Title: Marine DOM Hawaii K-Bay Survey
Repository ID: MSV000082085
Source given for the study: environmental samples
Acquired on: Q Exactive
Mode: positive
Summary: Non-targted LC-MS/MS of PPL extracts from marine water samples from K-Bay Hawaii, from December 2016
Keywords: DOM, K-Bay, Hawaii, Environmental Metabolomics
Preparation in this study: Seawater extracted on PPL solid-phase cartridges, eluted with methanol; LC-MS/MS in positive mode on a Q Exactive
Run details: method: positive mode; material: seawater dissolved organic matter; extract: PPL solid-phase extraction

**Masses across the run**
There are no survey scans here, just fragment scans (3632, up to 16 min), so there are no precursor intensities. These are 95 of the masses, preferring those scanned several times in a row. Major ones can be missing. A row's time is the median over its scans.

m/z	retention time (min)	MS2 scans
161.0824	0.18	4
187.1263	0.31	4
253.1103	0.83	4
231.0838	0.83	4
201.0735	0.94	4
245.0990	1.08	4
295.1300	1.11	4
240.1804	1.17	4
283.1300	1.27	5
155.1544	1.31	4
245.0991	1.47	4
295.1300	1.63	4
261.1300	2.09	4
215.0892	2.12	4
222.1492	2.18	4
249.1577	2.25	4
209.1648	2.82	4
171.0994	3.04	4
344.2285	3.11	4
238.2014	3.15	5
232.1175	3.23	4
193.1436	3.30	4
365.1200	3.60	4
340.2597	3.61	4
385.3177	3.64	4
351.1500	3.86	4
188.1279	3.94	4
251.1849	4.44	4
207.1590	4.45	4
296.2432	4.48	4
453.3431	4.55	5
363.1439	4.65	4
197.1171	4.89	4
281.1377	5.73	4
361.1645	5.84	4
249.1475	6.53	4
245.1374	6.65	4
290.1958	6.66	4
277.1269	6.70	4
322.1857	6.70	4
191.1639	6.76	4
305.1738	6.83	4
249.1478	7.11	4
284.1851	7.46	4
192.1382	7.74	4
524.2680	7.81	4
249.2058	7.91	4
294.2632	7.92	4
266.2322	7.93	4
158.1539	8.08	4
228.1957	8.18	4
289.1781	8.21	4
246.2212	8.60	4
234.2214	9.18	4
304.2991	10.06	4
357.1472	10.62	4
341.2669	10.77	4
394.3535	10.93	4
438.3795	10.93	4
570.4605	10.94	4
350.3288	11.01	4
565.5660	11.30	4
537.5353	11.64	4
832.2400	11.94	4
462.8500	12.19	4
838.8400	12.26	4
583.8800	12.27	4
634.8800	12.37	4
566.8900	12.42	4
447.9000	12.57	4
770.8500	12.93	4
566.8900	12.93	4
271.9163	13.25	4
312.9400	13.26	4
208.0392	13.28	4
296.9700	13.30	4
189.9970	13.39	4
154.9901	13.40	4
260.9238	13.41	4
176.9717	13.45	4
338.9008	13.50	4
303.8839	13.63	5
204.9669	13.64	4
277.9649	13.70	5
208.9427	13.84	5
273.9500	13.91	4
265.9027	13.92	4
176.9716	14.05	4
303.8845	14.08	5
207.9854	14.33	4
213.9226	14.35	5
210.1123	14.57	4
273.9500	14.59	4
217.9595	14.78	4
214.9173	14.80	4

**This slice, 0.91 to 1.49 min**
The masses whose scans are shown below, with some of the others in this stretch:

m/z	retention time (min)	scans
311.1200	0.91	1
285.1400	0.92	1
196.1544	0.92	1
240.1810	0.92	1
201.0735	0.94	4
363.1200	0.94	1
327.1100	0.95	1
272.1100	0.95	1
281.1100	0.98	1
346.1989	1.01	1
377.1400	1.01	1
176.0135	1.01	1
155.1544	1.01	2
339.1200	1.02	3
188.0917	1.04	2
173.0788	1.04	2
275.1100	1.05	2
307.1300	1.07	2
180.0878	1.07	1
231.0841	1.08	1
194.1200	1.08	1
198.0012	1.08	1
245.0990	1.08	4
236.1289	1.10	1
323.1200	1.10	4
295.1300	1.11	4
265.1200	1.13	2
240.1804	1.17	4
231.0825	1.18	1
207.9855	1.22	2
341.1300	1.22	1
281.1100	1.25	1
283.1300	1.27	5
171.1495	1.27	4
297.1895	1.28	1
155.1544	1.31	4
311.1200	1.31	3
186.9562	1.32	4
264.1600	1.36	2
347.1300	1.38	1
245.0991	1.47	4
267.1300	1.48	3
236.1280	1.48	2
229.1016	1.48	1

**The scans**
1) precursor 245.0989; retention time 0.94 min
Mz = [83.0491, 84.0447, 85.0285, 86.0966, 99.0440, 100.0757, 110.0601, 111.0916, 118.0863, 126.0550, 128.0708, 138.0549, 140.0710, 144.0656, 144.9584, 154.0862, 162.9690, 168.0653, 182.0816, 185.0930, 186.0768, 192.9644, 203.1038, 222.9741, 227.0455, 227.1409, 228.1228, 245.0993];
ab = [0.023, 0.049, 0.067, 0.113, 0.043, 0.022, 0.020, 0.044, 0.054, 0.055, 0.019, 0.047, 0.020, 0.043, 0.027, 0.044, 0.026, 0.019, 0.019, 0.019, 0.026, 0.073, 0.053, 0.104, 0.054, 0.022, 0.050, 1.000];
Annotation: Small ions: 111.0916 C6H11N2+.

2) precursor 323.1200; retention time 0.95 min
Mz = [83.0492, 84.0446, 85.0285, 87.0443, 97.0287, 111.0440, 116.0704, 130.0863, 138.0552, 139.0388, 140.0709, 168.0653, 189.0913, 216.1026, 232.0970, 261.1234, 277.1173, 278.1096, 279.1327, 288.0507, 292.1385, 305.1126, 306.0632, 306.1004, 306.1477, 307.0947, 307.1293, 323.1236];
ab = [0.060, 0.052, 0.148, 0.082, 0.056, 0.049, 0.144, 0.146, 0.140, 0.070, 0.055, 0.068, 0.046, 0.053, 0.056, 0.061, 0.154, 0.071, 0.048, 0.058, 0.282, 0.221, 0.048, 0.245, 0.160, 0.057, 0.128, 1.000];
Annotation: Small ions: 116.0704 C5H10NO2+, 87.0443 C4H7O2+, 85.0285 C4H5O2+, 84.0446 C4H6NO+. Often a marker: 84.0446 (glutamate or glutamine fragment); isomers are possible.

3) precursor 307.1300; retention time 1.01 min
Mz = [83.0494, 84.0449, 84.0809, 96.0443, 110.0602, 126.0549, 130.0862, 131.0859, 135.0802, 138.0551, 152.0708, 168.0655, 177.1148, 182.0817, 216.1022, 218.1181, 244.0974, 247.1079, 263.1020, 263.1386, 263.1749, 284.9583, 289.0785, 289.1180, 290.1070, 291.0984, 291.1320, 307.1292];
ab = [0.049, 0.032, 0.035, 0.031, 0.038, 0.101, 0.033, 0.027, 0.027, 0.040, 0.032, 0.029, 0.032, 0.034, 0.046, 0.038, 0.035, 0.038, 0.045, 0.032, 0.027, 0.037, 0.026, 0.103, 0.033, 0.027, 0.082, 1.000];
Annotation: Precursor loses C2H4O2 to 247.1079. Small ions: 131.0859 C10H11+, 84.0809 C5H10N+, 84.0449 C4H6NO+. Often a marker: 84.0809 (lysine or pipecolate immonium), 84.0449 (glutamate or glutamine fragment); isomers are possible.

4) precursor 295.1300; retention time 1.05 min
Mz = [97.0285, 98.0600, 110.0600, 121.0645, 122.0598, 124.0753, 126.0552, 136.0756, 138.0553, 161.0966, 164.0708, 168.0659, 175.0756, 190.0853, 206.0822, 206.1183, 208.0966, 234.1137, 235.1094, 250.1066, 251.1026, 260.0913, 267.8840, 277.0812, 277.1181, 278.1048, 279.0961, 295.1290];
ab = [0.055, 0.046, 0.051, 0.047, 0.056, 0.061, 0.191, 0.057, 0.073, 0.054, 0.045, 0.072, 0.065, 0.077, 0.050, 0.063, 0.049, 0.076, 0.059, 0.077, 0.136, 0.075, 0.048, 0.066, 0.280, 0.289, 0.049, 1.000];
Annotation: Best ion formula, uncertain: C14H19N2O5+. This scan alone may not settle the call. Estimated probability 0.75.
Annotated peaks: 97.0285 C5H5O2+ | 98.0600 C5H8NO+ | 110.0600 C6H8NO+ | 121.0645 C8H9O+ | 122.0598 C7H8NO+ | 124.0753 C7H10NO+ | 126.0552 C6H8NO2+ | 136.0756 C8H10NO+ | 138.0553 C7H8NO2+ | 161.0966 C11H13O+ | 164.0708 C9H10NO2+ | 168.0659 C8H10NO3+ | 175.0756 C11H11O2+ | 190.0853 C11H12NO2+ | 206.0822 C11H12NO3+ loss of C3H7NO2 | 206.1183 C12H16NO2+ loss of C2H3NO3 | 208.0966 C11H14NO3+ loss of C3H5NO2 | 234.1137 C13H16NO3+ loss of CH3NO2 | 235.1094 C12H15N2O3+ loss of C2H4O2 | 250.1066 C13H16NO4+ loss of CH3NO | 251.1026 C12H15N2O4+ loss of C2H4O | 260.0913 C14H14NO4+ loss of H2O + NH3 | 277.1181 C14H17N2O4+ loss of H2O | 279.0961 C13H15N2O5+ loss of CH4 | 295.1290 C14H19N2O5+ precursor

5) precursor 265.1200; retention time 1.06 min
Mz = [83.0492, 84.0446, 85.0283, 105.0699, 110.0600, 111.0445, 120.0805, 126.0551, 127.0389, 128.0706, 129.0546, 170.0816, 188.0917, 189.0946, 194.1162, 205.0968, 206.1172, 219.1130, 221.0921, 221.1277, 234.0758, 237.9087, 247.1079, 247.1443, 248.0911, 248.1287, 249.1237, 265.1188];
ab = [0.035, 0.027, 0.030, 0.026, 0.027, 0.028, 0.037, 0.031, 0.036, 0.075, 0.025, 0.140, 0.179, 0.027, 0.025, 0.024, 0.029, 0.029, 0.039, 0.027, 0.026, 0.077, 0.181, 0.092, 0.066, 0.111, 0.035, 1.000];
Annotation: Ion C13H17N2O4+, likely [M+H]+ of C13H16N2O4; structure open. Estimated probability 0.70.
Annotated peaks: 83.0492 C5H7O+ | 84.0446 C4H6NO+ | 85.0283 C4H5O2+ | 105.0699 C8H9+ | 110.0600 C6H8NO+ | 111.0445 C6H7O2+ | 120.0805 C8H10N+ | 126.0551 C6H8NO2+ | 127.0389 C6H7O3+ | 128.0706 C6H10NO2+ | 129.0546 C6H9O3+ | 170.0816 C8H12NO3+ loss of C5H5NO | 188.0917 C8H14NO4+ loss of C5H3N | 205.0968 C11H13N2O2+ loss of C2H4O2 | 206.1172 C12H16NO2+ loss of CHNO2 | 219.1130 C12H15N2O2+ loss of CH2O2 | 221.0921 C11H13N2O3+ loss of C2H4O | 221.1277 C12H17N2O2+ loss of CO2 | 234.0758 C12H12NO4+ loss of CH5N | 247.1079 C13H15N2O3+ loss of H2O | 248.0911 C13H14NO4+ loss of NH3 | 265.1188 C13H17N2O4+ precursor

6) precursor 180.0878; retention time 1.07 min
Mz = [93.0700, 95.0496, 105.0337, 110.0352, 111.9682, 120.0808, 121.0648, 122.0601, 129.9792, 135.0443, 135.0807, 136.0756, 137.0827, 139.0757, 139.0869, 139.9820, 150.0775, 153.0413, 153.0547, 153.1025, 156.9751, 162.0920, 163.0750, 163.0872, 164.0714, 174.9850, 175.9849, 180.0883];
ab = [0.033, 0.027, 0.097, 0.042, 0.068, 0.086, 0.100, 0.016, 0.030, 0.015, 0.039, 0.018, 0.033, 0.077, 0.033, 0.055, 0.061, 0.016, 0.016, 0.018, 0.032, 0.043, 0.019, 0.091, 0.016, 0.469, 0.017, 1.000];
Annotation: Best ion formula, uncertain: C7H10N5O+. The call may need more than this one scan.

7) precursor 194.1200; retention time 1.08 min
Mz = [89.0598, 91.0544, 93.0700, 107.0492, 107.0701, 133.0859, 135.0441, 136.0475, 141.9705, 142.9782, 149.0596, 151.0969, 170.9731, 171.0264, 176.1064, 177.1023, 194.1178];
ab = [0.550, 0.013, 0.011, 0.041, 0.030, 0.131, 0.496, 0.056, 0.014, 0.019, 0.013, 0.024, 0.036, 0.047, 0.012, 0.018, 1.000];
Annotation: Composition C11H16NO2+; not identified further. Estimated probability 0.92.
Annotated peaks: 107.0492 C7H7O+ loss of C4H9NO | 135.0441 C8H7O2+ loss of C3H9N | 194.1178 C11H16NO2+ precursor

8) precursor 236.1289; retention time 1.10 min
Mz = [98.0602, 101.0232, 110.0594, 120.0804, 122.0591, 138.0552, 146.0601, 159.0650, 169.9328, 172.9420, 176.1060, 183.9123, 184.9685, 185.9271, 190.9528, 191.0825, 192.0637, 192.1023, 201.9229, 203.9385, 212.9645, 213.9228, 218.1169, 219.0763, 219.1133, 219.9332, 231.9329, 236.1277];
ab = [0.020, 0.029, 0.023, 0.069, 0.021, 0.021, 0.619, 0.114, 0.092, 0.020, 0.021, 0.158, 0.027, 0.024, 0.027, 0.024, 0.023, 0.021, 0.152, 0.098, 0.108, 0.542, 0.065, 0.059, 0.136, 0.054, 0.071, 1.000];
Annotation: Ion C13H18NO3+, likely [M+H]+ of C13H17NO3; structure open.

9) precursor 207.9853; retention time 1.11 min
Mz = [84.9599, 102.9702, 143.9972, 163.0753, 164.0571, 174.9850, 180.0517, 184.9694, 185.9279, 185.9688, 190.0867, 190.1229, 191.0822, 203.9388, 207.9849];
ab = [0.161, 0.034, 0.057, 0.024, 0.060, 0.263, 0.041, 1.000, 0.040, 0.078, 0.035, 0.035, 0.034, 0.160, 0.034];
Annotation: Likely inorganic or metal-containing ion. Estimated probability 0.80.

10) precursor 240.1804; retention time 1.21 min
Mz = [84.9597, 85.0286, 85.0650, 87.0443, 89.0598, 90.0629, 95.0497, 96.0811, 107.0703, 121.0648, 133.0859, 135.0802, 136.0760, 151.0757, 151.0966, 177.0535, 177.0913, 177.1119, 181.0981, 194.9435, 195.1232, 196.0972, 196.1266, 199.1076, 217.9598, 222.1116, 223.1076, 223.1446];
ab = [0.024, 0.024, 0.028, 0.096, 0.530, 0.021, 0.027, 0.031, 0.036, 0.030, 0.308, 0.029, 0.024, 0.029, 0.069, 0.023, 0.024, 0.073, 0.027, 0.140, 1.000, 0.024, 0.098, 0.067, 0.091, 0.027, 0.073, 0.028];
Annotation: Likely 3,6,9,12-Tetraoxatetradecan-1-ol, CCOCCOCCOCCOCCO (C10H22O5, [M+NH4]+). Estimated probability 0.70. Likely class: Organooxygen compounds.
Chance of each structure for C10H22O5 [M+NH4]+: 3,6,9,12-Tetraoxatetradecan-1-ol, CCOCCOCCOCCOCCO (0.70) | not listed (0.30)
Annotated peaks: 87.0443 C4H7O2+ | 89.0598 C4H9O2+ | 151.0966 C6H15O4+ (piece *OCCOCCOCCO) | 177.1119 C8H17O4+ | 195.1232 C8H19O5+ loss of C2H7N

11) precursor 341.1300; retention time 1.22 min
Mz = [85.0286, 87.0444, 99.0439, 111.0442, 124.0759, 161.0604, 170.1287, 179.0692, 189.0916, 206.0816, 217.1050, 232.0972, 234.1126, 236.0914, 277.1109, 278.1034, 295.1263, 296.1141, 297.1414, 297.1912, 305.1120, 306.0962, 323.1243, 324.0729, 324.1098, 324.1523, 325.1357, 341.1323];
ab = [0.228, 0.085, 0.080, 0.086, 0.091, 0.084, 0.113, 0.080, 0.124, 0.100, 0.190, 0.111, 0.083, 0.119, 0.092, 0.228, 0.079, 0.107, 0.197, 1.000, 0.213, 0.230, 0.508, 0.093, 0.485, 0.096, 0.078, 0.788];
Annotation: Likely metal adduct ion. Estimated probability 0.55.

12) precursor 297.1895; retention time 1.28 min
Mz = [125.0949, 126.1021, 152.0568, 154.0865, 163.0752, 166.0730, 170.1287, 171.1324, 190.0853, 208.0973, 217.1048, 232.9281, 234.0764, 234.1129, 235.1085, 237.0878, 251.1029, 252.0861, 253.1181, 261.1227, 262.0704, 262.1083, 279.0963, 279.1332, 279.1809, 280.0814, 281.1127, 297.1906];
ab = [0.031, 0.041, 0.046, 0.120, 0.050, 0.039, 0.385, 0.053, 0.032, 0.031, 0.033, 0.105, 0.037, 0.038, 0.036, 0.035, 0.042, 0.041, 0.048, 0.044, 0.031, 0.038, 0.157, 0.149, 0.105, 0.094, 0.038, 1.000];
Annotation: Small ions: 126.1021 C6H12N3+.

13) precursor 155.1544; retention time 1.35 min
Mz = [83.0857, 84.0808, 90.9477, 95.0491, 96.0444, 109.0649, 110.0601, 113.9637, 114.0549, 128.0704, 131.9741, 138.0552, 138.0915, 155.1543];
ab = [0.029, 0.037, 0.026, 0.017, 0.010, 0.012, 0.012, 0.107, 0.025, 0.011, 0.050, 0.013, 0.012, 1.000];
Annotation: Small ions: 84.0808 C5H10N+, 83.0857 C6H11+. Often a marker: 84.0808 (lysine or pipecolate immonium); isomers are possible.

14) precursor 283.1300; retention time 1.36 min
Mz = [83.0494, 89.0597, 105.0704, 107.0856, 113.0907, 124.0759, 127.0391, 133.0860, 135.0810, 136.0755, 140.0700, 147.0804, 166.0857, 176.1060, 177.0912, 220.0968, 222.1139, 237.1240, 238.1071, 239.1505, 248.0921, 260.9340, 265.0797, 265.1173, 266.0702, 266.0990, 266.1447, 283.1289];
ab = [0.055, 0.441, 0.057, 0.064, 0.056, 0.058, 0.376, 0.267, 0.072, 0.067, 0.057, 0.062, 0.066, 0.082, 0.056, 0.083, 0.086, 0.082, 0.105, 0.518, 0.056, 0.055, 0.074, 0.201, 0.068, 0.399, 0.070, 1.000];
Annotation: Best ion formula, uncertain: C13H19N2O5+. Estimated probability 0.74.
Annotated peaks: 83.0494 C5H7O+ | 89.0597 C4H9O2+ | 105.0704 C8H9+ | 107.0856 C8H11+ | 124.0759 C7H10NO+ | 127.0391 C6H7O3+ | 133.0860 C6H13O3+ | 135.0810 C9H11O+ | 136.0755 C8H10NO+ | 140.0700 C7H10NO2+ | 147.0804 C10H11O+ | 166.0857 C9H12NO2+ | 176.1060 C11H14NO+ | 177.0912 C11H13O2+ | 220.0968 C12H14NO3+ loss of CH5NO2 | 222.1139 C12H16NO3+ loss of CH3NO2 | 237.1240 C12H17N2O3+ loss of CH2O2 | 238.1071 C12H16NO4+ loss of CH3NO | 248.0921 C13H14NO4+ loss of H2O + NH3 | 265.1173 C13H17N2O4+ loss of H2O | 283.1289 C13H19N2O5+ precursor

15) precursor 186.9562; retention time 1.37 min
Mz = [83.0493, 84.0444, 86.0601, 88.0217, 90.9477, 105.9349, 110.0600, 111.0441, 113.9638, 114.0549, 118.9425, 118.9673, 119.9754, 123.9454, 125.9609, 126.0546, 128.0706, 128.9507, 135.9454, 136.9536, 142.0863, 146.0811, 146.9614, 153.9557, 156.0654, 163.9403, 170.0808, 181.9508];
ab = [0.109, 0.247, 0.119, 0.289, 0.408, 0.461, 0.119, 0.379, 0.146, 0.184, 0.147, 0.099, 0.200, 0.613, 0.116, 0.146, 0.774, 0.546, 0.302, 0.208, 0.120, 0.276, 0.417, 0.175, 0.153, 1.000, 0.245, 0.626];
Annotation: Probably not a sample metabolite as such: iron adduct ion, FeC4H5NO4+. Estimated probability 0.93.

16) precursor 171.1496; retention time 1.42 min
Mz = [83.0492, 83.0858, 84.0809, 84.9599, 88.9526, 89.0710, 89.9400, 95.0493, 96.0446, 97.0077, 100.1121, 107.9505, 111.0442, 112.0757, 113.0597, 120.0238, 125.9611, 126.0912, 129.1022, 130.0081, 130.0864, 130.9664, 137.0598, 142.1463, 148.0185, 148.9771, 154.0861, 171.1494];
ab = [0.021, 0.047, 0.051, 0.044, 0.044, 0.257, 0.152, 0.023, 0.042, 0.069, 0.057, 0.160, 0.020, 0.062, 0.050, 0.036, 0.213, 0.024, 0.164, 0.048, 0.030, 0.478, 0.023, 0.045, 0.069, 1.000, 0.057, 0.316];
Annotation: Best ion formula, uncertain: C9H19N2O+. Much of the strong signal is not assigned to this ion.

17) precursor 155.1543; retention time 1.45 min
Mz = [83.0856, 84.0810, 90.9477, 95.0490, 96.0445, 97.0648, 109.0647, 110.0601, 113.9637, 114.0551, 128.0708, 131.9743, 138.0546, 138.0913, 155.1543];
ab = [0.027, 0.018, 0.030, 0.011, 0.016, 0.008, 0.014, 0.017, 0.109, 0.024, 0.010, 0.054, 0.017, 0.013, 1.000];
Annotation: Small ions: 84.0810 C5H10N+, 83.0856 C6H11+. Often a marker: 84.0810 (lysine or pipecolate immonium); isomers are possible.

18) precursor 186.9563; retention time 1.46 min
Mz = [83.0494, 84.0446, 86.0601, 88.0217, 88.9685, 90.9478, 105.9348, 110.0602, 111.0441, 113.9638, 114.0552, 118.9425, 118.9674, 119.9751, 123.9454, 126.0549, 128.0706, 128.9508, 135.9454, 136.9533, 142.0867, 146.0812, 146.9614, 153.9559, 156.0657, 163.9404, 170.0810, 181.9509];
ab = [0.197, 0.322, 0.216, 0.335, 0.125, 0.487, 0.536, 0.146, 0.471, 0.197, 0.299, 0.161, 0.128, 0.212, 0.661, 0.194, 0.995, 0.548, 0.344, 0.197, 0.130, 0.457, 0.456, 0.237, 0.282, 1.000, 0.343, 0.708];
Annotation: Probably not a sample metabolite as such: iron adduct ion, FeC4H5NO4+. Estimated probability 0.93.

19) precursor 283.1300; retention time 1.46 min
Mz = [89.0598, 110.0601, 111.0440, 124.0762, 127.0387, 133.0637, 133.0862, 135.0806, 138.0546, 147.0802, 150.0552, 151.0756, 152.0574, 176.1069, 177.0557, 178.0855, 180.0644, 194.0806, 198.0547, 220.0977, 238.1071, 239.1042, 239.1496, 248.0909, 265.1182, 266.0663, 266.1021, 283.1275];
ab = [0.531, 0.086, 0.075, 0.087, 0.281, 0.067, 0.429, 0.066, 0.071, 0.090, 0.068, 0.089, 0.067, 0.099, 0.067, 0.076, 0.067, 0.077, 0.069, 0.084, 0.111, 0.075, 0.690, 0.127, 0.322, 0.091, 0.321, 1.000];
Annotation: Best ion formula, uncertain: C13H19N2O5+. Estimated probability 0.74.
Annotated peaks: 89.0598 C4H9O2+ | 110.0601 C6H8NO+ | 111.0440 C6H7O2+ | 124.0762 C7H10NO+ | 127.0387 C6H7O3+ | 133.0862 C6H13O3+ | 135.0806 C9H11O+ | 138.0546 C7H8NO2+ | 147.0802 C10H11O+ | 150.0552 C8H8NO2+ | 151.0756 C9H11O2+ | 176.1069 C11H14NO+ | 177.0557 C10H9O3+ | 178.0855 C10H12NO2+ | 180.0644 C9H10NO3+ | 194.0806 C10H12NO3+ loss of C3H7NO2 | 198.0547 C12H8NO2+ | 220.0977 C12H14NO3+ loss of CH5NO2 | 238.1071 C12H16NO4+ loss of CH3NO | 239.1042 C11H15N2O4+ loss of C2H4O | 248.0909 C13H14NO4+ loss of H2O + NH3 | 265.1182 C13H17N2O4+ loss of H2O | 266.1021 C13H16NO5+ loss of NH3 | 283.1275 C13H19N2O5+ precursor

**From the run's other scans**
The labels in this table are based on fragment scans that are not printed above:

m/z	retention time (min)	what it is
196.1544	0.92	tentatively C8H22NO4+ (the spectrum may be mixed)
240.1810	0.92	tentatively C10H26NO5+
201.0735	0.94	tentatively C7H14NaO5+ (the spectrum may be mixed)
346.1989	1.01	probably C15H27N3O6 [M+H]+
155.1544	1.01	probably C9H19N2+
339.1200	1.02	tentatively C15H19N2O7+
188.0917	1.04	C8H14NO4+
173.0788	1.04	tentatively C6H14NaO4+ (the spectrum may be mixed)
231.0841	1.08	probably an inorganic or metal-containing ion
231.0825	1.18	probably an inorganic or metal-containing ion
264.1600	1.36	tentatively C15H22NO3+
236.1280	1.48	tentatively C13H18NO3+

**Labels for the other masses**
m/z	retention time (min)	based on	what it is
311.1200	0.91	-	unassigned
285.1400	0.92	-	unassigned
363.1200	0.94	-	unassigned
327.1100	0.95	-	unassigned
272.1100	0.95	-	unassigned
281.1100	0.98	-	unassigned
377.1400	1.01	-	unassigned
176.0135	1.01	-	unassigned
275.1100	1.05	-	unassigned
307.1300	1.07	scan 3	unassigned
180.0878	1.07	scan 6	tentatively C7H10N5O+
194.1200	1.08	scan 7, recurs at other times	C11H16NO2+ (perhaps background, or a peak's tail)
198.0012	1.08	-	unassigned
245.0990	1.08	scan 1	unassigned
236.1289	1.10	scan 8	probably C13H17NO3 [M+H]+
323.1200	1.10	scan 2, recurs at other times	unassigned (perhaps background, or a peak's tail)
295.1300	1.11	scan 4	tentatively C14H19N2O5+
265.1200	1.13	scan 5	probably C13H16N2O4 [M+H]+
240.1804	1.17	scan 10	likely 3,6,9,12-Tetraoxatetradecan-1-ol, C10H22O5 [M+NH4]+, usually a lab contaminant
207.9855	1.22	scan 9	probably an inorganic or metal-containing ion
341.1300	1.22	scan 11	probably a metal adduct ion
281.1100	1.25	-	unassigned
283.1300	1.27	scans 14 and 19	tentatively C13H19N2O5+
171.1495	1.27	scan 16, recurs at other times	tentatively C9H19N2O+ (the spectrum may be mixed) (perhaps background, or a peak's tail)
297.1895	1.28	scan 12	unassigned
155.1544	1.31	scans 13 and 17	unassigned
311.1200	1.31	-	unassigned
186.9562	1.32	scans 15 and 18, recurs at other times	probably an iron adduct ion (perhaps background, or a peak's tail)
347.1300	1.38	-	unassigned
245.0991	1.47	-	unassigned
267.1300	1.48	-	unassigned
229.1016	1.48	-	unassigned